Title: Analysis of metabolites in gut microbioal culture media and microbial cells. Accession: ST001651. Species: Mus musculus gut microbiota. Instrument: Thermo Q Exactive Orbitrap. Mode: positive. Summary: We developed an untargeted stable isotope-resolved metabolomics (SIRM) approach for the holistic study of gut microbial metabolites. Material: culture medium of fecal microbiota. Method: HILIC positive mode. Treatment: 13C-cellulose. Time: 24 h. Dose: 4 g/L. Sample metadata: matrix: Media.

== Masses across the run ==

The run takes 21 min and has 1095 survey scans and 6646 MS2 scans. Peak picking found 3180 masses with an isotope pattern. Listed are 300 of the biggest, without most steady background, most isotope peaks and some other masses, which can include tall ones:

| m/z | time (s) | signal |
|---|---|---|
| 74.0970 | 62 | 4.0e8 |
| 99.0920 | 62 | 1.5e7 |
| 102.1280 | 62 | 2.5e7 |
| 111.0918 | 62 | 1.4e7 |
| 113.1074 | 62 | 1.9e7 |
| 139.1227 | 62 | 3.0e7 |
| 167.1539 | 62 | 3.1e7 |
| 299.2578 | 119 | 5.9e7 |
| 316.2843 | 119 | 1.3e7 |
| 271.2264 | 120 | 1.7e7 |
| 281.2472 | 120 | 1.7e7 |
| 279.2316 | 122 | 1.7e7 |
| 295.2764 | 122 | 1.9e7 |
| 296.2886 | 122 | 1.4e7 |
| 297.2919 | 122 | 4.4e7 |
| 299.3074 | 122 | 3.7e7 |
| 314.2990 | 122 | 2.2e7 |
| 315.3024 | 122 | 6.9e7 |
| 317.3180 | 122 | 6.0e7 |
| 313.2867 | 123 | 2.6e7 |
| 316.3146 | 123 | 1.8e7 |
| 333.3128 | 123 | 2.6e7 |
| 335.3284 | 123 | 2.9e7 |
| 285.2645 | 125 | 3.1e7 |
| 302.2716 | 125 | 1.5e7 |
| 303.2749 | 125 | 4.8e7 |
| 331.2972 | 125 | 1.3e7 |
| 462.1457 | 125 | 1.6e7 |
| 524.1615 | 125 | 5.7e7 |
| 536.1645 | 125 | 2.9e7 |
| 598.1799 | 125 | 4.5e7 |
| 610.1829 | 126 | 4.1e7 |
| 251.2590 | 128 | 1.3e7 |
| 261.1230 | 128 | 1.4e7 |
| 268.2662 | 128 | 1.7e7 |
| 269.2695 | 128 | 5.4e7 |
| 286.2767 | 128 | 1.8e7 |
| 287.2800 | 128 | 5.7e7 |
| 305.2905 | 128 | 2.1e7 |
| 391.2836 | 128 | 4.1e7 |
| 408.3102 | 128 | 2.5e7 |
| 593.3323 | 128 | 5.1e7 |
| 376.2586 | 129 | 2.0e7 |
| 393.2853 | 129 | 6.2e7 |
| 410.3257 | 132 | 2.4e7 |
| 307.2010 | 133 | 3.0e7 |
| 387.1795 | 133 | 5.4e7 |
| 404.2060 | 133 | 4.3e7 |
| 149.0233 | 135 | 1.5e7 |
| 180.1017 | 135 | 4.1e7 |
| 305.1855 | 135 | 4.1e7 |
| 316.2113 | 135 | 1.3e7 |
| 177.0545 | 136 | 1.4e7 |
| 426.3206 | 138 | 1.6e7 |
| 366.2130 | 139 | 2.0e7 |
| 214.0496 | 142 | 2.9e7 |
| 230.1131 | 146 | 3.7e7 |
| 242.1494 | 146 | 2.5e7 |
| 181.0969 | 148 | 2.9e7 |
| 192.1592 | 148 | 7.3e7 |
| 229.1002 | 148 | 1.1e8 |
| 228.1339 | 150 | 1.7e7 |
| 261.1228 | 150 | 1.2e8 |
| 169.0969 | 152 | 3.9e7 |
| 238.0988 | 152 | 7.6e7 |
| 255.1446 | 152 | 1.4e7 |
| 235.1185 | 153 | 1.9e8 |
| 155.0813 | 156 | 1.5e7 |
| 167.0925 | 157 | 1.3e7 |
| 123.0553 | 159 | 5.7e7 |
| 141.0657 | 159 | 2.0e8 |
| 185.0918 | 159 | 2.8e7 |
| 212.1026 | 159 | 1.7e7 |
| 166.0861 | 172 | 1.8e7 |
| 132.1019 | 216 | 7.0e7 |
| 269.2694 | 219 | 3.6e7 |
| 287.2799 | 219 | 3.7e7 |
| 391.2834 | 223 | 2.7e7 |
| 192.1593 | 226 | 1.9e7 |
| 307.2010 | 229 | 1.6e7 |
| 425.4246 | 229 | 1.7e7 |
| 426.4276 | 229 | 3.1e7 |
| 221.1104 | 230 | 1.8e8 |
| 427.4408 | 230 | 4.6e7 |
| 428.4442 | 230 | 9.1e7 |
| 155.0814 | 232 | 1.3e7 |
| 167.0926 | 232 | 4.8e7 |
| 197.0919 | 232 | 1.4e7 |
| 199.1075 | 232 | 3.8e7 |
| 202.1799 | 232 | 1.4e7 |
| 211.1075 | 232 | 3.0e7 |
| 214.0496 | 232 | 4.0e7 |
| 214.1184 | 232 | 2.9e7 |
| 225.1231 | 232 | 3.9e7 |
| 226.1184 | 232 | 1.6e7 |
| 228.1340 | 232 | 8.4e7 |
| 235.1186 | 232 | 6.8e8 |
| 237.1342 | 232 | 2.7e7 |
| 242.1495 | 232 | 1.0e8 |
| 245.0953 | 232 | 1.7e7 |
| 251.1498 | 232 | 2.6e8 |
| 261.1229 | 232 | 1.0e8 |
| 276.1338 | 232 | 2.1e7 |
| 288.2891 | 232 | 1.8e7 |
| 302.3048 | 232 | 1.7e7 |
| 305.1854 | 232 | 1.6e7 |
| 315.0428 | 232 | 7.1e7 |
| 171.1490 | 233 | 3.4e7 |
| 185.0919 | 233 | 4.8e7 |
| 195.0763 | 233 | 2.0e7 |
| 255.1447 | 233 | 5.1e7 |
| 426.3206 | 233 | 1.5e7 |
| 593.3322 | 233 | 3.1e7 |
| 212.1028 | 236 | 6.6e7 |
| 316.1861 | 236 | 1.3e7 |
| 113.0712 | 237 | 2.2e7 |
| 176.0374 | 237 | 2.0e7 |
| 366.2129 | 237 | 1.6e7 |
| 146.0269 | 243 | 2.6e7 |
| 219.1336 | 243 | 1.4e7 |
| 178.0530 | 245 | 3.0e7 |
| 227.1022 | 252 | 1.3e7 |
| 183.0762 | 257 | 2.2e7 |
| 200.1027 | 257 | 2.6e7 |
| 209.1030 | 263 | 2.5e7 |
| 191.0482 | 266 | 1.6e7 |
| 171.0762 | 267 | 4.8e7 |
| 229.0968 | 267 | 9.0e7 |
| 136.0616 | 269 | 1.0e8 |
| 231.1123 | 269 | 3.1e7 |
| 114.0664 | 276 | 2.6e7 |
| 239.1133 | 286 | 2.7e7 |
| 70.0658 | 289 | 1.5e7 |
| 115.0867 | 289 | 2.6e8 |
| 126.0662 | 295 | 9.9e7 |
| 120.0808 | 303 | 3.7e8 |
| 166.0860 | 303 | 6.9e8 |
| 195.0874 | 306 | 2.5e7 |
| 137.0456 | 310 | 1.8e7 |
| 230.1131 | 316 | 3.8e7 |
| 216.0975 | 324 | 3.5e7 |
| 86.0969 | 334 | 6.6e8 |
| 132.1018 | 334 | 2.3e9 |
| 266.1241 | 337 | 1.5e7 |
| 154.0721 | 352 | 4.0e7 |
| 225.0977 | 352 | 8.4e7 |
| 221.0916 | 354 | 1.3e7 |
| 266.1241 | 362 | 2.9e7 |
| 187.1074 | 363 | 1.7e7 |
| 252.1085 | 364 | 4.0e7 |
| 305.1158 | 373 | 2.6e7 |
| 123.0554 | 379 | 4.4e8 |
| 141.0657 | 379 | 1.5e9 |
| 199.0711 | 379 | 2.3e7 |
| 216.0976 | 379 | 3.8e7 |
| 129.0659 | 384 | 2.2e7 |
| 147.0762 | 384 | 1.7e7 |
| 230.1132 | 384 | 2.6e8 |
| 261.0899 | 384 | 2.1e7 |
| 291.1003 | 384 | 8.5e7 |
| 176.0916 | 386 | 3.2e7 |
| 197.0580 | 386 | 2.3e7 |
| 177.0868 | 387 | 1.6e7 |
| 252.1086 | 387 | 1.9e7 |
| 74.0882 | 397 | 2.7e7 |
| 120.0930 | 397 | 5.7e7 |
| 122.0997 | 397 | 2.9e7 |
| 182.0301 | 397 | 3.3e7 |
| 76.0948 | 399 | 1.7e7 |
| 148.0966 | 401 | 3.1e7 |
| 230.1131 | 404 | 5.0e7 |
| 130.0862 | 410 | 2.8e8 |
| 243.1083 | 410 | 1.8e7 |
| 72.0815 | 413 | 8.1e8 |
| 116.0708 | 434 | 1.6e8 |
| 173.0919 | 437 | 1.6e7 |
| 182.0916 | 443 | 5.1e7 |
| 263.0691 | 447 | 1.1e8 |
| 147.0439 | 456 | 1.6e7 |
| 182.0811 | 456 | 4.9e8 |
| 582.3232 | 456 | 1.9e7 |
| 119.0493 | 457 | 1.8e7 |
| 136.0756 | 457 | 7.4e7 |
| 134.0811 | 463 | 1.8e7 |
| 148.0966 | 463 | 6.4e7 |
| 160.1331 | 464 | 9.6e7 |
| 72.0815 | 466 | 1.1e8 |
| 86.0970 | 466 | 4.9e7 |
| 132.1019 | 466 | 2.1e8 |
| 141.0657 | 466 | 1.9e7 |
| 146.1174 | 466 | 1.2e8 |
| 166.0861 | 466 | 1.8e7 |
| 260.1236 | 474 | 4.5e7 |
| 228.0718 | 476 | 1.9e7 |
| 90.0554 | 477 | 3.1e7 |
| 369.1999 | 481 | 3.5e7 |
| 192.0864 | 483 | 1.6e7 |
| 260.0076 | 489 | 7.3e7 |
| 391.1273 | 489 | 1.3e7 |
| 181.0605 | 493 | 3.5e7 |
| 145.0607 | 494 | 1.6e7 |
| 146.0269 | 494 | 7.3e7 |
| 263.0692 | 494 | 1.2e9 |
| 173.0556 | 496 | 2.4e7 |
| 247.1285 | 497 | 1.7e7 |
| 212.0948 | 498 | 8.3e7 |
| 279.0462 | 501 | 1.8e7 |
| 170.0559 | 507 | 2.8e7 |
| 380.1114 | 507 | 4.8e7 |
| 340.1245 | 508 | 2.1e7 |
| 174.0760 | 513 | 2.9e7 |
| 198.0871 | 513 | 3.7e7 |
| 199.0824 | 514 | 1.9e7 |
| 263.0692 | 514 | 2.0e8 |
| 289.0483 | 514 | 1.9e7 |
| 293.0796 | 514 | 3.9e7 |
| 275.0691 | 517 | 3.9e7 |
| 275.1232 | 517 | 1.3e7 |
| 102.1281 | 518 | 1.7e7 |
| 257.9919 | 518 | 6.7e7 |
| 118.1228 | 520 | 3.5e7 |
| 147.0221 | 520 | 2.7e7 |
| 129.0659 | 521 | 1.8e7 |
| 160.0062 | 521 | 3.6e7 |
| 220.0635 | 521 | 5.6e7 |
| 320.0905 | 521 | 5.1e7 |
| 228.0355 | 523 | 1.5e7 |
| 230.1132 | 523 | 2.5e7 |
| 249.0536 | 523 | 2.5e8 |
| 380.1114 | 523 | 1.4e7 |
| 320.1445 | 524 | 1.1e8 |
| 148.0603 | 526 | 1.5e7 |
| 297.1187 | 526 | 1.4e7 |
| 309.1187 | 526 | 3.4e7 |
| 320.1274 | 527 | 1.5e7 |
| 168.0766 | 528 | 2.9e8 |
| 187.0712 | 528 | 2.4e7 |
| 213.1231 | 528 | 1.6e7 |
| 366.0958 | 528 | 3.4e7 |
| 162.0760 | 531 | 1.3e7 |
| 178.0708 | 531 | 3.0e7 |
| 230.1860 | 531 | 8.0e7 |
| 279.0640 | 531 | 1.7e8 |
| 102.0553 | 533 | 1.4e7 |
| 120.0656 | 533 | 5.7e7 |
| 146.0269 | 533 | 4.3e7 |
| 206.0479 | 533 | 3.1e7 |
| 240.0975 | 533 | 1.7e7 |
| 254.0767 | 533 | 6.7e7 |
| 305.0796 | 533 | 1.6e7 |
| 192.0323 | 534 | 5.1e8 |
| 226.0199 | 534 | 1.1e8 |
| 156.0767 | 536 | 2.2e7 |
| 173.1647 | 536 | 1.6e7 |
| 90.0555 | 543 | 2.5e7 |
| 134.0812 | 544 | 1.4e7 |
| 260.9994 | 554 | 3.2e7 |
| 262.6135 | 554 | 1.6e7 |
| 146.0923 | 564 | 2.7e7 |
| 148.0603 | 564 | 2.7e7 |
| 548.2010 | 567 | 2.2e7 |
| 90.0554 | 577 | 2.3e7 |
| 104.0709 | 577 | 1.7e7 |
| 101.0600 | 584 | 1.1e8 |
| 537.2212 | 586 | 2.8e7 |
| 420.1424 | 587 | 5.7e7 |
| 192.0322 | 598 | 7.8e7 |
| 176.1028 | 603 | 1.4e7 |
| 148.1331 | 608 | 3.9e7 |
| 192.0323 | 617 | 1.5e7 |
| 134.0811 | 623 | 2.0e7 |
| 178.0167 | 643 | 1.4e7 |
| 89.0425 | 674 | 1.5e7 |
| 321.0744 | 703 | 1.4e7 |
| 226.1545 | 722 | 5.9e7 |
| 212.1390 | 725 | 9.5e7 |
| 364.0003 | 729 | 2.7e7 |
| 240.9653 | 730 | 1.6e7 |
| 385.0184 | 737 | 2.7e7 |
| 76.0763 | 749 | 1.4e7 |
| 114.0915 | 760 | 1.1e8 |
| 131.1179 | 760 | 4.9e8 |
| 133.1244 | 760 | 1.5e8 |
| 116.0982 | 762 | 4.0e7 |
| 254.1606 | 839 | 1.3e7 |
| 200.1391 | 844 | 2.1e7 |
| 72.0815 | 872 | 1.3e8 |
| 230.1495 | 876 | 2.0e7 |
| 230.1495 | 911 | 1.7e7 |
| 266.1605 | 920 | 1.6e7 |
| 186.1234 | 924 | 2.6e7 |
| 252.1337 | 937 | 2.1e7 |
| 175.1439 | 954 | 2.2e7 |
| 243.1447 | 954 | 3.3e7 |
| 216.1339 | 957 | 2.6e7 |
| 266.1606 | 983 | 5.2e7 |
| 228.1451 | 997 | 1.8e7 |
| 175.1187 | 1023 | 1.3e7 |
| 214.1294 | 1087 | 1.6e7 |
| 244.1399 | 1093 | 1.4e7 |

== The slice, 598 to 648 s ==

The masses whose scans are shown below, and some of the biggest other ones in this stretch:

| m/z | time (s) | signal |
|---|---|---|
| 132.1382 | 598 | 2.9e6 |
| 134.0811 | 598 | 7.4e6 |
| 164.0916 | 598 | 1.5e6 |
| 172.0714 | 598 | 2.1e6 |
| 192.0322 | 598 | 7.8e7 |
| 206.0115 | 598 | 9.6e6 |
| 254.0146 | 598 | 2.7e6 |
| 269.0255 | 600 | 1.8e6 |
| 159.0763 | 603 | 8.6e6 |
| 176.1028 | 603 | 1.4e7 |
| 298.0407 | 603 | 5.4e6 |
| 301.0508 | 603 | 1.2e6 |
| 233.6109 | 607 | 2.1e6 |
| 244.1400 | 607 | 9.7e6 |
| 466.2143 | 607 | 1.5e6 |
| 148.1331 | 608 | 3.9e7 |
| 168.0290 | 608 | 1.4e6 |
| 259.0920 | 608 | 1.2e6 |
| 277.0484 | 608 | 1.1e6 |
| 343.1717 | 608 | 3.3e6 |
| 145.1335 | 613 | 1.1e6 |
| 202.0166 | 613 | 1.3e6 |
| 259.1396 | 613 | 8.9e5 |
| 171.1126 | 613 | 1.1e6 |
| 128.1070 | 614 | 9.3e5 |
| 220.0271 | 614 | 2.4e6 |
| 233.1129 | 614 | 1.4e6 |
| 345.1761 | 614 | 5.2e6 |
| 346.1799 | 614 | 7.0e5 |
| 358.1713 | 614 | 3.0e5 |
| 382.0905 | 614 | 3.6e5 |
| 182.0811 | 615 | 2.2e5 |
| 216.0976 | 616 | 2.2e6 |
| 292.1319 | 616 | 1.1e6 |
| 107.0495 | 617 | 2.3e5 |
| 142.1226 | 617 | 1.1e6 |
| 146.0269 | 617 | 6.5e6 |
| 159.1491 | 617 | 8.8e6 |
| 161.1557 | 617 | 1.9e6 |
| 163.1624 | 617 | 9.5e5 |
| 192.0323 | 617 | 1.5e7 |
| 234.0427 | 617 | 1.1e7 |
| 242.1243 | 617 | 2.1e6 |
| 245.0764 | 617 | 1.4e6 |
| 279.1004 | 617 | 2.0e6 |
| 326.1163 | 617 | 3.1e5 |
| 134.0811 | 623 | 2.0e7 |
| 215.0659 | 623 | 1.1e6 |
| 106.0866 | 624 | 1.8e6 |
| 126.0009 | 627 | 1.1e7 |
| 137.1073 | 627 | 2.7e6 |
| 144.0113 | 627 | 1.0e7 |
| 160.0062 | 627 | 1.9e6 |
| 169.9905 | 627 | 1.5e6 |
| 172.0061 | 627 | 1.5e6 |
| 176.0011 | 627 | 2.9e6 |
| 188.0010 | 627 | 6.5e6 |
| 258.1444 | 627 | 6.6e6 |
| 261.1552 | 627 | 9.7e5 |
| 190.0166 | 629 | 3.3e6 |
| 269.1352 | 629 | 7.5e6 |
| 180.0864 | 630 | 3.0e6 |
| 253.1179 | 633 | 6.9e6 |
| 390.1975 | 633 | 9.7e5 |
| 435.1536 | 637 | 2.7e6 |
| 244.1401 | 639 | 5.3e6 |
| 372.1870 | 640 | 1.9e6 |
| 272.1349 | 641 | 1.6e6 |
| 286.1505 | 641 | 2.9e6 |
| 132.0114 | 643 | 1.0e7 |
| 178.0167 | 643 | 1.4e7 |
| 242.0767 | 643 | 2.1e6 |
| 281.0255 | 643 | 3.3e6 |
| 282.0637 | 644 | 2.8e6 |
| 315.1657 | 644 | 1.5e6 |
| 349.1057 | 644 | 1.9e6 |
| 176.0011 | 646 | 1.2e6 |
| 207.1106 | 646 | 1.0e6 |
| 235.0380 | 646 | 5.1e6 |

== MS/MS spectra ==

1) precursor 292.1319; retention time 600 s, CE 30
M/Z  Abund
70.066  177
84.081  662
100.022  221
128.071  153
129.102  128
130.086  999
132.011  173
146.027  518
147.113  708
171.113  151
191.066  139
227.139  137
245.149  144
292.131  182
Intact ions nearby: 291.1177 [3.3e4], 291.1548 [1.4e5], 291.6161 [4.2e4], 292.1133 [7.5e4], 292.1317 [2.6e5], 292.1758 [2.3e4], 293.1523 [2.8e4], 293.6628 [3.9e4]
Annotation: Ion formula probably C11H22N3O4S+. Confidence 0.79. Likely class: Carboxylic acids and derivatives.

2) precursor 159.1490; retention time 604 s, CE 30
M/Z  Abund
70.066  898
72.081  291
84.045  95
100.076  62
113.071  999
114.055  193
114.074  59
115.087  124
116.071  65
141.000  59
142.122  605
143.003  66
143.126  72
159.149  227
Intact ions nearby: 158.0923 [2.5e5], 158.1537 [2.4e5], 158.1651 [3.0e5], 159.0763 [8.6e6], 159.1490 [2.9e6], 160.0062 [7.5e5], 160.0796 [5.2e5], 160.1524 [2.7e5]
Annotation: Neutral losses: NH3 to 142.122. C8H19N2O+; most likely C8H18N2O as [M+H]+. No structure assigned. Confidence 0.73. The spectrum may be mixed.

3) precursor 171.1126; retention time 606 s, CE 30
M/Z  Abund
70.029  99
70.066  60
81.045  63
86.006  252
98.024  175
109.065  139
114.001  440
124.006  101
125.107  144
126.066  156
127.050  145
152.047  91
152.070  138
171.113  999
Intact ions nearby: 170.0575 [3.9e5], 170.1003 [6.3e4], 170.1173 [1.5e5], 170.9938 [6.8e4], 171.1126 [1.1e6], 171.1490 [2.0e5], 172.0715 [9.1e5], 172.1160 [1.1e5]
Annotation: Neutral losses: CH2O2 to 125.107. C8H15N2O2+; most likely C8H14N2O2 as [M+H]+. No structure assigned.

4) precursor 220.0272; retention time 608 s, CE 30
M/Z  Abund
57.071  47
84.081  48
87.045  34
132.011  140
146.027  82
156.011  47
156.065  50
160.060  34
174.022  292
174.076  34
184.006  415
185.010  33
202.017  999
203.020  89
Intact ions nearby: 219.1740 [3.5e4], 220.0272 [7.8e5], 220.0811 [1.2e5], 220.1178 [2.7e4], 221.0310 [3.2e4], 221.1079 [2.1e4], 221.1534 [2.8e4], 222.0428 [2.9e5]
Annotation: Composition C7H10NO5S+; not identified further. Confidence 0.98. Likely class: Carboxylic acids and derivatives.
Candidates for C7H9NO5S [M+H]+, with the chance of each:
O=C(O)CC1SCC(C(=O)O)NC1=O (in silico), p=0.09
O=C(O)C=CC(=O)NC(CS)C(=O)O (in silico), p=0.04
none of these, p=0.87

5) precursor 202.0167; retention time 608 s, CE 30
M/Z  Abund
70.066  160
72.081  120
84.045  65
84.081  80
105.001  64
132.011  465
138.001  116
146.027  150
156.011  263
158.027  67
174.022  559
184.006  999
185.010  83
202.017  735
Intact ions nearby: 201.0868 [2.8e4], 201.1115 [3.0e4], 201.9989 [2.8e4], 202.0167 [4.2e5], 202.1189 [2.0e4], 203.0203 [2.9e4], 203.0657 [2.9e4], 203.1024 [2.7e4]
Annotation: Fragments: 184.006 C7H6NO3S+, 174.022 C6H8NO3S+, 156.011 C6H6NO2S+, 132.011 C4H6NO2S+. Ion formula probably C7H8NO4S+. Confidence 0.86.

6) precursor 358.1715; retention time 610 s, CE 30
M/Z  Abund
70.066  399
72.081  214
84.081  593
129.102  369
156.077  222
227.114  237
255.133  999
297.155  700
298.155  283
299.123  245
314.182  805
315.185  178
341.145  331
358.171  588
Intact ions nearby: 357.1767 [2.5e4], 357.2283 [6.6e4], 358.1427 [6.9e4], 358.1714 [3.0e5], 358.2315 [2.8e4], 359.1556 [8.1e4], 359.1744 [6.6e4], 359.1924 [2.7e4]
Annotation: Neutral losses: NH3 to 341.145, CO2 to 314.182. Fragments with one fitting formula: 156.077 C6H10N3O2+, 84.081 C5H10N+, 72.081 C4H10N+, 70.066 C4H8N+. Often a marker: 84.081 (lysine or pipecolate immonium), 70.066 (proline immonium); isomers are possible. Formula candidates: C14H24N5O6+ 0.51. If right, neutral C14H23N5O6, [M+H]+. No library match.

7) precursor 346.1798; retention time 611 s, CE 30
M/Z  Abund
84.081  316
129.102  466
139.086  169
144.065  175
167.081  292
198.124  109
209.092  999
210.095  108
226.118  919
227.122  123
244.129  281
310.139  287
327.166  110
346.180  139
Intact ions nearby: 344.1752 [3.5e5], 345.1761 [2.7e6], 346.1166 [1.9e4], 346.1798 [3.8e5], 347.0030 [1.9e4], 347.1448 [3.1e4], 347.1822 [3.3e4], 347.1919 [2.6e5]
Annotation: Ion formula probably C14H25N4O6+. What was isolated is the M+1 isotope of that ion. Confidence 0.87.

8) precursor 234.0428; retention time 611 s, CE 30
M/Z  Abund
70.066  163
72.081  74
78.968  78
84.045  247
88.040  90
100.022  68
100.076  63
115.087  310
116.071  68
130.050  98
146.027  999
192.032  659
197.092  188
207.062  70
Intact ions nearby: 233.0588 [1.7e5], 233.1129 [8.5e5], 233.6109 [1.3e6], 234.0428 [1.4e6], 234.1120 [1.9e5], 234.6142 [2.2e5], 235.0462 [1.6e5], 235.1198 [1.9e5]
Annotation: C8H12NO5S+; most likely C8H11NO5S as [M+H]+. No structure assigned. Confidence 0.91. Likely class: Carboxylic acids and derivatives.
Candidates for C8H11NO5S [M+H]+, with the chance of each:
3-acetyl-2-methyl-1,3-thiazolidine-2,4-dicarboxylic acid, CC(=O)N1C(C(=O)O)CSC1(C)C(=O)O, p=0.20
2-acetamido-3-[(E)-2-carboxyethenyl]sulfanylpropanoic acid, CC(=O)NC(CSC=CC(=O)O)C(=O)O, p=0.03
none of these, p=0.77

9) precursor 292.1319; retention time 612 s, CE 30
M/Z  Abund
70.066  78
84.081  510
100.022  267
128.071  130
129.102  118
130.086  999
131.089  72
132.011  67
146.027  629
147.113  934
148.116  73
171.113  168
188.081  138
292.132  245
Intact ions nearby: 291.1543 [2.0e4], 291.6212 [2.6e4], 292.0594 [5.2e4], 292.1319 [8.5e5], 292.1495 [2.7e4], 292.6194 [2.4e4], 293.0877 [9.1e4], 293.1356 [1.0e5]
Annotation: Level 3: related to the [M+H]+ ion of a known compound, NC(CCCCNC(=O)CCC(N)C(=O)O)C(=O)O, with +S -O (+15.9772 Da). That gives C11H21N3O4S ([M+H]+). The scaffold is a hypothesis.

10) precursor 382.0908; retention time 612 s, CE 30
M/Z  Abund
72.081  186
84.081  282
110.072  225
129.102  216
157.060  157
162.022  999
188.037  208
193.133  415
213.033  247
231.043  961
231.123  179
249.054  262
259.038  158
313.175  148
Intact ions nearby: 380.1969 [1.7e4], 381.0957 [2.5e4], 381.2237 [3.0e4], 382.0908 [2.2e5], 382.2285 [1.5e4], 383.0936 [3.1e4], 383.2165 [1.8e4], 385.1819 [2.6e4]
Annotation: Fragments with one fitting formula: 157.060 C6H9N2O3+, 84.081 C5H10N+, 72.081 C4H10N+. Often a marker: 84.081 (lysine or pipecolate immonium); isomers are possible. Formula candidates: C12H20N3O9S+ 0.29; C14H17N5O6P+ 0.26. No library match.

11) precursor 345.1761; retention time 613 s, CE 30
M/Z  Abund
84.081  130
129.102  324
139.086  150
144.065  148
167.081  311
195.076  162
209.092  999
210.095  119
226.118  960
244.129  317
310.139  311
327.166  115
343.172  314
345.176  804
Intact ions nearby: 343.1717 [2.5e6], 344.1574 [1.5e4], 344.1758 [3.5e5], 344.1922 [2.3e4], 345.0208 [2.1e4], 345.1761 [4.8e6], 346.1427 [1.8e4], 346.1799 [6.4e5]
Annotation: Fragment formulas: 226.118 C10H16N3O3+, 209.092 C10H13N2O3+, 129.102 C6H13N2O+. Composition C14H25N4O6+; not identified further. Confidence 0.91.

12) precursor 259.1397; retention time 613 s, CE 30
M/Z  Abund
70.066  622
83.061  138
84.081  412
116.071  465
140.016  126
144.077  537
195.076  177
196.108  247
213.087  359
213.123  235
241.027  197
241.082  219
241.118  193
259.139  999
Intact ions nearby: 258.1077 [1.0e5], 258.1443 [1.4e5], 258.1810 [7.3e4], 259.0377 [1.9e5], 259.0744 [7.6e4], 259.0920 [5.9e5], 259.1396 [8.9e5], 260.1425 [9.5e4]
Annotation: Assigned ions: 144.077 C5H10N3O2+, 116.071 C5H10NO2+, 70.066 C4H8N+. C10H19N4O4+; most likely C10H18N4O4 as [M+H]+. No structure assigned. Confidence 0.92. Likely class: Carboxylic acids and derivatives.
Candidates for C10H18N4O4 [M+H]+, with the chance of each:
NC(CCCN=C1NC(=O)C(CCO)N1)C(=O)O, p=0.19
CC1(CO)NC(=NCCCC(N)C(=O)O)NC1=O, p=0.07
none of these, p=0.74

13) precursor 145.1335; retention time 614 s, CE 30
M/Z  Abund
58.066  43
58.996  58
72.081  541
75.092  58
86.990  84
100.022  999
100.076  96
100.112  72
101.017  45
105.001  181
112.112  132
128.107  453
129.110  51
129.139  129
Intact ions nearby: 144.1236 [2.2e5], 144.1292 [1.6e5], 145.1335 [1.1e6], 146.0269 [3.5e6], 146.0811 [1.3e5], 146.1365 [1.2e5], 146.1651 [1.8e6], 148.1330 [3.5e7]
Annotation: Neutral losses: NH3 to 128.107. Peaks explained: 128.107 C7H14NO+, 72.081 C4H10N+. C7H17N2O+; most likely C7H16N2O as [M+H]+. No structure assigned.

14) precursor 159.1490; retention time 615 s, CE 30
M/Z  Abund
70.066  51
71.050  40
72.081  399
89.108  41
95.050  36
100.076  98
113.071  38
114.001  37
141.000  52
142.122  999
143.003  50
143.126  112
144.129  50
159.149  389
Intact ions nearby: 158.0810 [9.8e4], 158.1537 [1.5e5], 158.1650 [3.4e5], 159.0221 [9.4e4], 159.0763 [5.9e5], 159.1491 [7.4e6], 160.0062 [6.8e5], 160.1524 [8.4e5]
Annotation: Fragment formulas: 142.122 C8H16NO+, 100.076 C5H10NO+, 89.108 C4H13N2+, 72.081 C4H10N+, 70.066 C4H8N+. C8H19N2O+; most likely C8H18N2O as [M+H]+. No structure assigned. Confidence 0.96. Likely class: Carboximidic acids and derivatives.
Candidates for C8H18N2O [M+H]+, with the chance of each:
CCC=C(O)NCCCCN (in silico), p=0.12
none of these, p=0.88

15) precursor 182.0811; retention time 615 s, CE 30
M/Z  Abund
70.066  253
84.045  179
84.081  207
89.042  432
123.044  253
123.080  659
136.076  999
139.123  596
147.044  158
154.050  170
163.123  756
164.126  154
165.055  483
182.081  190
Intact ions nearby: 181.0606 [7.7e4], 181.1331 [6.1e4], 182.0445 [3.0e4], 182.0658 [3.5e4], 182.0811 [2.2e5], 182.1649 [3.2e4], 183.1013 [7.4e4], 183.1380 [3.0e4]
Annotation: Neutral losses: NH3 to 165.055, C2H4 to 154.050, H2O + NH3 to 147.044, CH2O2 to 136.076. Tentatively Tyrosine, NC(Cc1ccc(O)cc1)C(=O)O or a related isomer (C9H11NO3, [M+H]+). Confidence 0.62.
Candidates for C9H11NO3 [M+H]+, with the chance of each:
Tyrosine, NC(Cc1ccc(O)cc1)C(=O)O, p=0.25
none of these, p=0.75

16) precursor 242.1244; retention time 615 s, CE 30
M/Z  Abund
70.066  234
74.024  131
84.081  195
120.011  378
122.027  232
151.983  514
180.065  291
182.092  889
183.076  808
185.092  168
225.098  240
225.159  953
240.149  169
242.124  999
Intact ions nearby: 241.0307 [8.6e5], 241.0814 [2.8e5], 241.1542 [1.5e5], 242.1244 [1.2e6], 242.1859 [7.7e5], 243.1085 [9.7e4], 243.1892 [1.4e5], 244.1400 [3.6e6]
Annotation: Neutral losses: NH3 to 225.098. No formula scored well. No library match.

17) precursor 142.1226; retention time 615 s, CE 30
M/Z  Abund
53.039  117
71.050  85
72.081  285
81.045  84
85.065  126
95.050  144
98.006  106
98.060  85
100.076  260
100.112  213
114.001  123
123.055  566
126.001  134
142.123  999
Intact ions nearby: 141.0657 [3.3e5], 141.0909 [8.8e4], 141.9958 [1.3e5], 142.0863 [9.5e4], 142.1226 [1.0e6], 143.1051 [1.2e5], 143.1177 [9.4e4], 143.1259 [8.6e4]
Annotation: Elutes with scan 2, and together they fit one molecule, C8H18N2O, as [M+H]+ there and [M+H-NH3]+ here. That would make the ion C8H16NO+.

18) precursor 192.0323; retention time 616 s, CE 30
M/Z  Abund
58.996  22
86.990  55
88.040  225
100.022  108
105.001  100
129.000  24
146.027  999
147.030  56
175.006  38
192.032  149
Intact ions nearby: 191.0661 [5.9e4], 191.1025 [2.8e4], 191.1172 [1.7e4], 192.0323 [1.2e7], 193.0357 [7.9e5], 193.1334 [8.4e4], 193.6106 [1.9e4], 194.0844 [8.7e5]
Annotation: Fragment formulas: 146.027 C5H8NO2S+, 100.022 C4H6NS+, 88.040 C3H6NO2+. Composition C6H10NO4S+; not identified further. Confidence 1.00. Likely class: Carboxylic acids and derivatives.

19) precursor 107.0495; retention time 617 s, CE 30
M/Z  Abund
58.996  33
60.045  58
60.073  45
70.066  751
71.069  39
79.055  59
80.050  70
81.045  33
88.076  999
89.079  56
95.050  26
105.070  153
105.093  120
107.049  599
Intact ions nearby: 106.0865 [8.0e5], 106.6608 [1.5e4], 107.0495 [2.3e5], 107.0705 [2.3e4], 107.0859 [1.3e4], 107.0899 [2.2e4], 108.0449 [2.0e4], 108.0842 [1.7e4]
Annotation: Fragments with one fitting formula: 79.055 C6H7+. No formula scored well. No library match.

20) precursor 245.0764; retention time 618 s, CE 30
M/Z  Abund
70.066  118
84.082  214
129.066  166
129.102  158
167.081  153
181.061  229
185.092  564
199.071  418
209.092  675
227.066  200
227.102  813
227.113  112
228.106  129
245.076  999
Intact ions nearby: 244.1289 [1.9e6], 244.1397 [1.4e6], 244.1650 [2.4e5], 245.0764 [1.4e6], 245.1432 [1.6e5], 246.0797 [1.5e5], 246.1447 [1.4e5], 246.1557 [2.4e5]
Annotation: Neutral losses: H2O to 227.066, CH2O2 to 199.071, CH2O2 + H2O to 181.061. Ion formula probably C9H13N2O6+.

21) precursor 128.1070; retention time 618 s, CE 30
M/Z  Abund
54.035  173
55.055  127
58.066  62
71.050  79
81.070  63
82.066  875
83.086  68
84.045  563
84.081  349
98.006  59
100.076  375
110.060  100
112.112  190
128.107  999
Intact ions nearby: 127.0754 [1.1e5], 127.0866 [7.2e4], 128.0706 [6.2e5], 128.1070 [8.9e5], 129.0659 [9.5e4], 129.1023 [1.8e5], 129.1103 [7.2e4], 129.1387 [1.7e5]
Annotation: Assigned product ions: 84.045 C4H6NO+, 82.066 C5H8N+. Composition C7H14NO+; not identified further. Confidence 0.98.

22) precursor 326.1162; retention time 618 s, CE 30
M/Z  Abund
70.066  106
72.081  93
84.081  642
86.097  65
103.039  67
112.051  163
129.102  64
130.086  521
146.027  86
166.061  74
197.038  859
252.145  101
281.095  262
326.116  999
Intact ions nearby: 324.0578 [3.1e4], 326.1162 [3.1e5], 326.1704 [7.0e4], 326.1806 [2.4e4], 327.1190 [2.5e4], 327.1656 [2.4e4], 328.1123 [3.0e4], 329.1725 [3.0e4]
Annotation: Neutral losses: CH3NO to 281.095. Fragments with one fitting formula: 103.039 C4H7O3+, 86.097 C5H12N+, 84.081 C5H10N+, 72.081 C4H10N+, 70.066 C4H8N+. Often a marker: 84.081 (lysine or pipecolate immonium); isomers are possible. Formula candidates: C14H20N3O4S+ 0.56. If right, neutral C14H19N3O4S, [M+H]+. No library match.

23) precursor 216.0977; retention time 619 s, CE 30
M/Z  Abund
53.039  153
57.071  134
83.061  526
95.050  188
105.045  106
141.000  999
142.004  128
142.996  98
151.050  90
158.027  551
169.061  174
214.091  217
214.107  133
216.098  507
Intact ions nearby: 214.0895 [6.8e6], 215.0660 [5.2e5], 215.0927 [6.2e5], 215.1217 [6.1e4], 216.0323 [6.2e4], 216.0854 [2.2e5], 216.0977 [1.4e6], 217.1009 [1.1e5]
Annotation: Ion formula probably C8H14N3O4+. The call may need more than this one scan. Much of the strong signal is not assigned to this ion.

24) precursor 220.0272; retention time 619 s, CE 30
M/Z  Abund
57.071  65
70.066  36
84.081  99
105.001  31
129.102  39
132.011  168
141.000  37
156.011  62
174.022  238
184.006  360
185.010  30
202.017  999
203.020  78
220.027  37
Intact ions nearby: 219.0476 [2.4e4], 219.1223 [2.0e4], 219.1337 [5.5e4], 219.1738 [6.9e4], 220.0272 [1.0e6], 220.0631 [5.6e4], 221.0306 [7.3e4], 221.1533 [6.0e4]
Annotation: Composition C7H10NO5S+; not identified further. Confidence 0.98. Likely class: Carboxylic acids and derivatives.
Candidates for C7H9NO5S [M+H]+, with the chance of each:
O=C(O)CC1SCC(C(=O)O)NC1=O (in silico), p=0.09
O=C(O)C=CC(=O)NC(CS)C(=O)O (in silico), p=0.04
none of these, p=0.87

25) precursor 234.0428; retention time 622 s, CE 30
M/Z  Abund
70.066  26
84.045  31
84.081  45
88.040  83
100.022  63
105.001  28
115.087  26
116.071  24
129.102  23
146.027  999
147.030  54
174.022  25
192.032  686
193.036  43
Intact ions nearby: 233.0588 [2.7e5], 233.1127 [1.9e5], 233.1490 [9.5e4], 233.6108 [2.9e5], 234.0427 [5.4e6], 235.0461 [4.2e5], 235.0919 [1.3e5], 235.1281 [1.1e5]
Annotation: C8H12NO5S+; most likely C8H11NO5S as [M+H]+. No structure assigned. Confidence 0.92. Likely class: Carboxylic acids and derivatives.
Candidates for C8H11NO5S [M+H]+, with the chance of each:
3-acetyl-2-methyl-1,3-thiazolidine-2,4-dicarboxylic acid, CC(=O)N1C(C(=O)O)CSC1(C)C(=O)O, p=0.20
2-acetamido-3-[(E)-2-carboxyethenyl]sulfanylpropanoic acid, CC(=O)NC(CSC=CC(=O)O)C(=O)O, p=0.03
none of these, p=0.77

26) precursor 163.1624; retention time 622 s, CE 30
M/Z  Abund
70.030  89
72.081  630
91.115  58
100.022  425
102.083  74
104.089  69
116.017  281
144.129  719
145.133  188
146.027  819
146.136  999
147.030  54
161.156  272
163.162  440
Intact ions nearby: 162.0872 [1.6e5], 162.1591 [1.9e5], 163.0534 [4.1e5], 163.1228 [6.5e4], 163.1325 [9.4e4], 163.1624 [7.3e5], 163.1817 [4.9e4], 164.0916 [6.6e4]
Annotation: Neutral losses: NH3 to 146.136. No formula scored well. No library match.

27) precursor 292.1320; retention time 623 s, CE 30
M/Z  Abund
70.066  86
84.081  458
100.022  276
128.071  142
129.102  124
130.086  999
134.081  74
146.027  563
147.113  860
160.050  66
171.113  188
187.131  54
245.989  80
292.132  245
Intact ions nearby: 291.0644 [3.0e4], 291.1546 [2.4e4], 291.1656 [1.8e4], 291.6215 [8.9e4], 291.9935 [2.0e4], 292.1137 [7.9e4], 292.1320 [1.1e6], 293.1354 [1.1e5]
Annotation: Assigned product ions: 147.113 C6H15N2O2+, 130.086 C6H12NO2+. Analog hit: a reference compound | NC(CCCCNC(=O)CCC(N)C(=O)O)C(=O)O | [M+H]+ | delta +15.9772 | +S -O. Likely C11H21N3O4S, observed as [M+H]+. Treat the relationship as a lead only.

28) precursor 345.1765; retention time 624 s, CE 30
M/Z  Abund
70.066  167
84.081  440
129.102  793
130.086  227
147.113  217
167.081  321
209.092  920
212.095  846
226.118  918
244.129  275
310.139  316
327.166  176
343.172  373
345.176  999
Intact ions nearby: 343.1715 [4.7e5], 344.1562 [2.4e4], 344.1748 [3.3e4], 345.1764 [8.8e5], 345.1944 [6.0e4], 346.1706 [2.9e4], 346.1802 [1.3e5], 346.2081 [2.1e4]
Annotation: Peaks explained: 310.139 C14H20N3O5+, 226.118 C10H16N3O3+, 209.092 C10H13N2O3+, 167.081 C8H11N2O2+, 129.102 C6H13N2O+, 84.081 C5H10N+. Composition C14H25N4O6+; not identified further. Confidence 0.91.

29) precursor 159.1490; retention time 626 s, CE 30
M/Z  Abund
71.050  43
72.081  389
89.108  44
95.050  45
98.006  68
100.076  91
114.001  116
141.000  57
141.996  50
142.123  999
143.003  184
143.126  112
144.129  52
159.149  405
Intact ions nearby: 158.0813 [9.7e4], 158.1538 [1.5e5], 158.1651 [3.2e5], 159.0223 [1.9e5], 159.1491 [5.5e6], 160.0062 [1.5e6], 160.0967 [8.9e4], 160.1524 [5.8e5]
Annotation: C8H19N2O+; most likely C8H18N2O as [M+H]+. No structure assigned. Confidence 0.94. Likely class: Carboximidic acids and derivatives.
Candidates for C8H18N2O [M+H]+, with the chance of each:
CCC=C(O)NCCCCN (in silico), p=0.12
none of these, p=0.88

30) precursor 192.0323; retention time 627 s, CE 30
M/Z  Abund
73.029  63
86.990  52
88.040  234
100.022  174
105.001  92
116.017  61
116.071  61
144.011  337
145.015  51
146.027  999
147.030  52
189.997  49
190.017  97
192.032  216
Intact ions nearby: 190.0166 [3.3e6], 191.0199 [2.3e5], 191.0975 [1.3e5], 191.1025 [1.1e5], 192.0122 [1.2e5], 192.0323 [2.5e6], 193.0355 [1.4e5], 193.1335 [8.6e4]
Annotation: Appears at about the same time as scan 25, which has this ion among its fragments, so it may be a piece broken off in the ion source. Without that clue: Composition C6H10NO4S+; not identified further. Confidence 1.00. Likely class: Carboxylic acids and derivatives.

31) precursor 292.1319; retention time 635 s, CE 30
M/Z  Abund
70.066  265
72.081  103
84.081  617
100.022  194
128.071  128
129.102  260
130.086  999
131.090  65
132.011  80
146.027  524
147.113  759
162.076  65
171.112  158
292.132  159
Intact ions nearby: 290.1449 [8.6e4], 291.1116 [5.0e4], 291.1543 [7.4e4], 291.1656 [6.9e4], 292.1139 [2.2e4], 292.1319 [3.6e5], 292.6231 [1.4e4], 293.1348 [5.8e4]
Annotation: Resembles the [M+H]+ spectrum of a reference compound (NC(CCCCNC(=O)CCC(N)C(=O)O)C(=O)O, m/z 276.1554); the precursor differs by +S -O. Likely C11H21N3O4S, observed as [M+H]+. The link is tentative.

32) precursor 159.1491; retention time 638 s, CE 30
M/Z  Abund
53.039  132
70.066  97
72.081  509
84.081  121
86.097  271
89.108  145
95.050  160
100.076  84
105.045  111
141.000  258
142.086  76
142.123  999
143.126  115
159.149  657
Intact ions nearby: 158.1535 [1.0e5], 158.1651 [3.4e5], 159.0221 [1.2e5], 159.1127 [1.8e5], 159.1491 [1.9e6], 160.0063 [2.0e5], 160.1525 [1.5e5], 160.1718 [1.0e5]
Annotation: Composition C8H19N2O+; not identified further. Confidence 1.00.

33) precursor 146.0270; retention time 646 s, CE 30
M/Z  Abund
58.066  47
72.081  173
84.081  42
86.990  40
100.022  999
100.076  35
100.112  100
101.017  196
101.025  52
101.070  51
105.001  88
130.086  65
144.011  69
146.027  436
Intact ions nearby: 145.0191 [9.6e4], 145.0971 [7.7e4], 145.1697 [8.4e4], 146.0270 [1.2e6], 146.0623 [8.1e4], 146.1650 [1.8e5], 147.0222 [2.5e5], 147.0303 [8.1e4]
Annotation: Composition C5H8NO2S+; not identified further. Confidence 1.00. Likely class: Carboxylic acids and derivatives.
Candidates, with the chance of each:
2-methylidene-1,3-thiazolidine-4-carboxylic acid, C=C1NC(C(=O)O)CS1 as [M+H]+, p=0.30
N-acetyl-l-cysteine, CC(=O)NC(CS)C(=O)O as [M+H-H2O]+, p=0.05
3,4-dihydro-2H-1,4-thiazine-3-carboxylic acid, O=C(O)C1CSC=CN1 as [M+H]+ (in silico), p=0.03
none of these, p=0.62

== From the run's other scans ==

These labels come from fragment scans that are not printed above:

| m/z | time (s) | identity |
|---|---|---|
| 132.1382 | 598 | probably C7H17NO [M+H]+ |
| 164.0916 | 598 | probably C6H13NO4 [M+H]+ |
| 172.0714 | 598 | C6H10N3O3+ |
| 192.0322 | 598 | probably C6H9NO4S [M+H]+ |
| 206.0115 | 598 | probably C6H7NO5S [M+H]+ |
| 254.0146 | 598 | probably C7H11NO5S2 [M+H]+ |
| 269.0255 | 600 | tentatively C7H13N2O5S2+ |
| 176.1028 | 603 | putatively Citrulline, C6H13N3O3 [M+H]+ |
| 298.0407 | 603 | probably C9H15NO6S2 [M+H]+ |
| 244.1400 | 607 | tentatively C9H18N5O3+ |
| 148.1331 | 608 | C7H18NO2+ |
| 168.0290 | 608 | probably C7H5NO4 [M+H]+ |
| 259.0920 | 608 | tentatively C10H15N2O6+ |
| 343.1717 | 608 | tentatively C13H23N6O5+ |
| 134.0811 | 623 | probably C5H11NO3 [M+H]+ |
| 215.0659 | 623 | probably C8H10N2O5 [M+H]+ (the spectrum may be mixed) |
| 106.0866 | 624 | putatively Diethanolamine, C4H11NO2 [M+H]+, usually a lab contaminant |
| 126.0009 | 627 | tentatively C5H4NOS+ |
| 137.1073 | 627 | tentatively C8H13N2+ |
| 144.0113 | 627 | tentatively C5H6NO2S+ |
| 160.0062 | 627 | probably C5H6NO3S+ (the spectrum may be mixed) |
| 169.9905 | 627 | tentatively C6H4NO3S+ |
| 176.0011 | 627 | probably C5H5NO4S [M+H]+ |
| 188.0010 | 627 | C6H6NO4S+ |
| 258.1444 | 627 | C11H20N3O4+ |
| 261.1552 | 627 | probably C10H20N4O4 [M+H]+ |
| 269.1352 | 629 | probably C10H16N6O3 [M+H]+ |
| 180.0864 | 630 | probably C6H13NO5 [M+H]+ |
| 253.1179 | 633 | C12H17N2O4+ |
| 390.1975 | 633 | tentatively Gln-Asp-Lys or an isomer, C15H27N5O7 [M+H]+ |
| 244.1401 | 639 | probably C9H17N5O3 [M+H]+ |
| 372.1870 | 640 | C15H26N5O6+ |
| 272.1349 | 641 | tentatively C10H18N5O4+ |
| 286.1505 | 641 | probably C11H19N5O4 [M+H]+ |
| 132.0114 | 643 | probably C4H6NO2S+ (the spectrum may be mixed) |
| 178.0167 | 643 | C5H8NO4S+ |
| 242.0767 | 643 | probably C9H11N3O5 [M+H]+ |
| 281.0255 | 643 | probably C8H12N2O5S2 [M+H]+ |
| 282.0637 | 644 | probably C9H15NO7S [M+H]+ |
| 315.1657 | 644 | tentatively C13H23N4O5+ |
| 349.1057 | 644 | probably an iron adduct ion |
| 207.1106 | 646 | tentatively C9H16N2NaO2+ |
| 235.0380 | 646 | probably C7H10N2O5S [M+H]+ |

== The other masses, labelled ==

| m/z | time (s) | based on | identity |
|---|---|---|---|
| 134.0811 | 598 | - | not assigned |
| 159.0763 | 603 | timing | probably [M+H-NH3]+ of the molecule that gives 176.1028 (putatively Citrulline) |
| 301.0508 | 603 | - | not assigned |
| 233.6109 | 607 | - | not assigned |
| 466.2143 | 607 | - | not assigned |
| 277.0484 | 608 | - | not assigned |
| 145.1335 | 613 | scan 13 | probably C7H16N2O [M+H]+ |
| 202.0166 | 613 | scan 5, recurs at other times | tentatively C7H8NO4S+ (perhaps background, or a peak's tail) |
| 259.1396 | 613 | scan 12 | probably C10H18N4O4 [M+H]+ |
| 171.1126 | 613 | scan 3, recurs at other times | probably C8H14N2O2 [M+H]+ (perhaps background, or a peak's tail) |
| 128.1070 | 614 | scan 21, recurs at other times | C7H14NO+ (perhaps background, or a peak's tail) |
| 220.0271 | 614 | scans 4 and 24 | C7H10NO5S+ |
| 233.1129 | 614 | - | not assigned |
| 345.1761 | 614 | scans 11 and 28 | C14H25N4O6+ |
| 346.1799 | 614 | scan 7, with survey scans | probably an isotope peak of 345.1761 |
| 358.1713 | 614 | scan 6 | not assigned |
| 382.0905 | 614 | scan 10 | not assigned |
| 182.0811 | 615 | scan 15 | tentatively Tyrosine or an isomer, C9H11NO3 [M+H]+ |
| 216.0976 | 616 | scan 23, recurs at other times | tentatively C8H14N3O4+ (the spectrum may be mixed) (perhaps background, or a peak's tail) |
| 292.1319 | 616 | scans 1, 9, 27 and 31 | probably C11H21N3O4S [M+H]+ |
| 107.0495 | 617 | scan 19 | not assigned |
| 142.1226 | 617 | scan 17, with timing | probably [M+H-NH3]+ of the molecule that gives 159.1491 (C8H18N2O) |
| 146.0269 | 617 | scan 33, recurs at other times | C5H8NO2S+ (perhaps background, or a peak's tail) |
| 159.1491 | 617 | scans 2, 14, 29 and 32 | probably C8H18N2O [M+H]+ (the spectrum may be mixed) |
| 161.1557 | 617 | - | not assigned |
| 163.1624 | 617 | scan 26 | not assigned |
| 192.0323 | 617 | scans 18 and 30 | C6H10NO4S+ |
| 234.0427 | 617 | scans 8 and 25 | probably C8H11NO5S [M+H]+ |
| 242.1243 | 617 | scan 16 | not assigned |
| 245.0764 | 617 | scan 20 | tentatively C9H13N2O6+ |
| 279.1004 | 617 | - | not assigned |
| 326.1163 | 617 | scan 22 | not assigned |
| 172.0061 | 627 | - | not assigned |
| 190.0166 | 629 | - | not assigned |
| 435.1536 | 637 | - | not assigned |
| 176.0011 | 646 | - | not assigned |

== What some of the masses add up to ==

- At 603 s, 2 masses probably come from one molecule, putatively Citrulline (C6H13N3O3): 176.1028 [M+H]+ and 159.0763 [M+H-NH3]+.
- At 617 s, 2 masses probably come from one molecule, C8H18N2O: 159.1491 [M+H]+ and 142.1226 [M+H-NH3]+.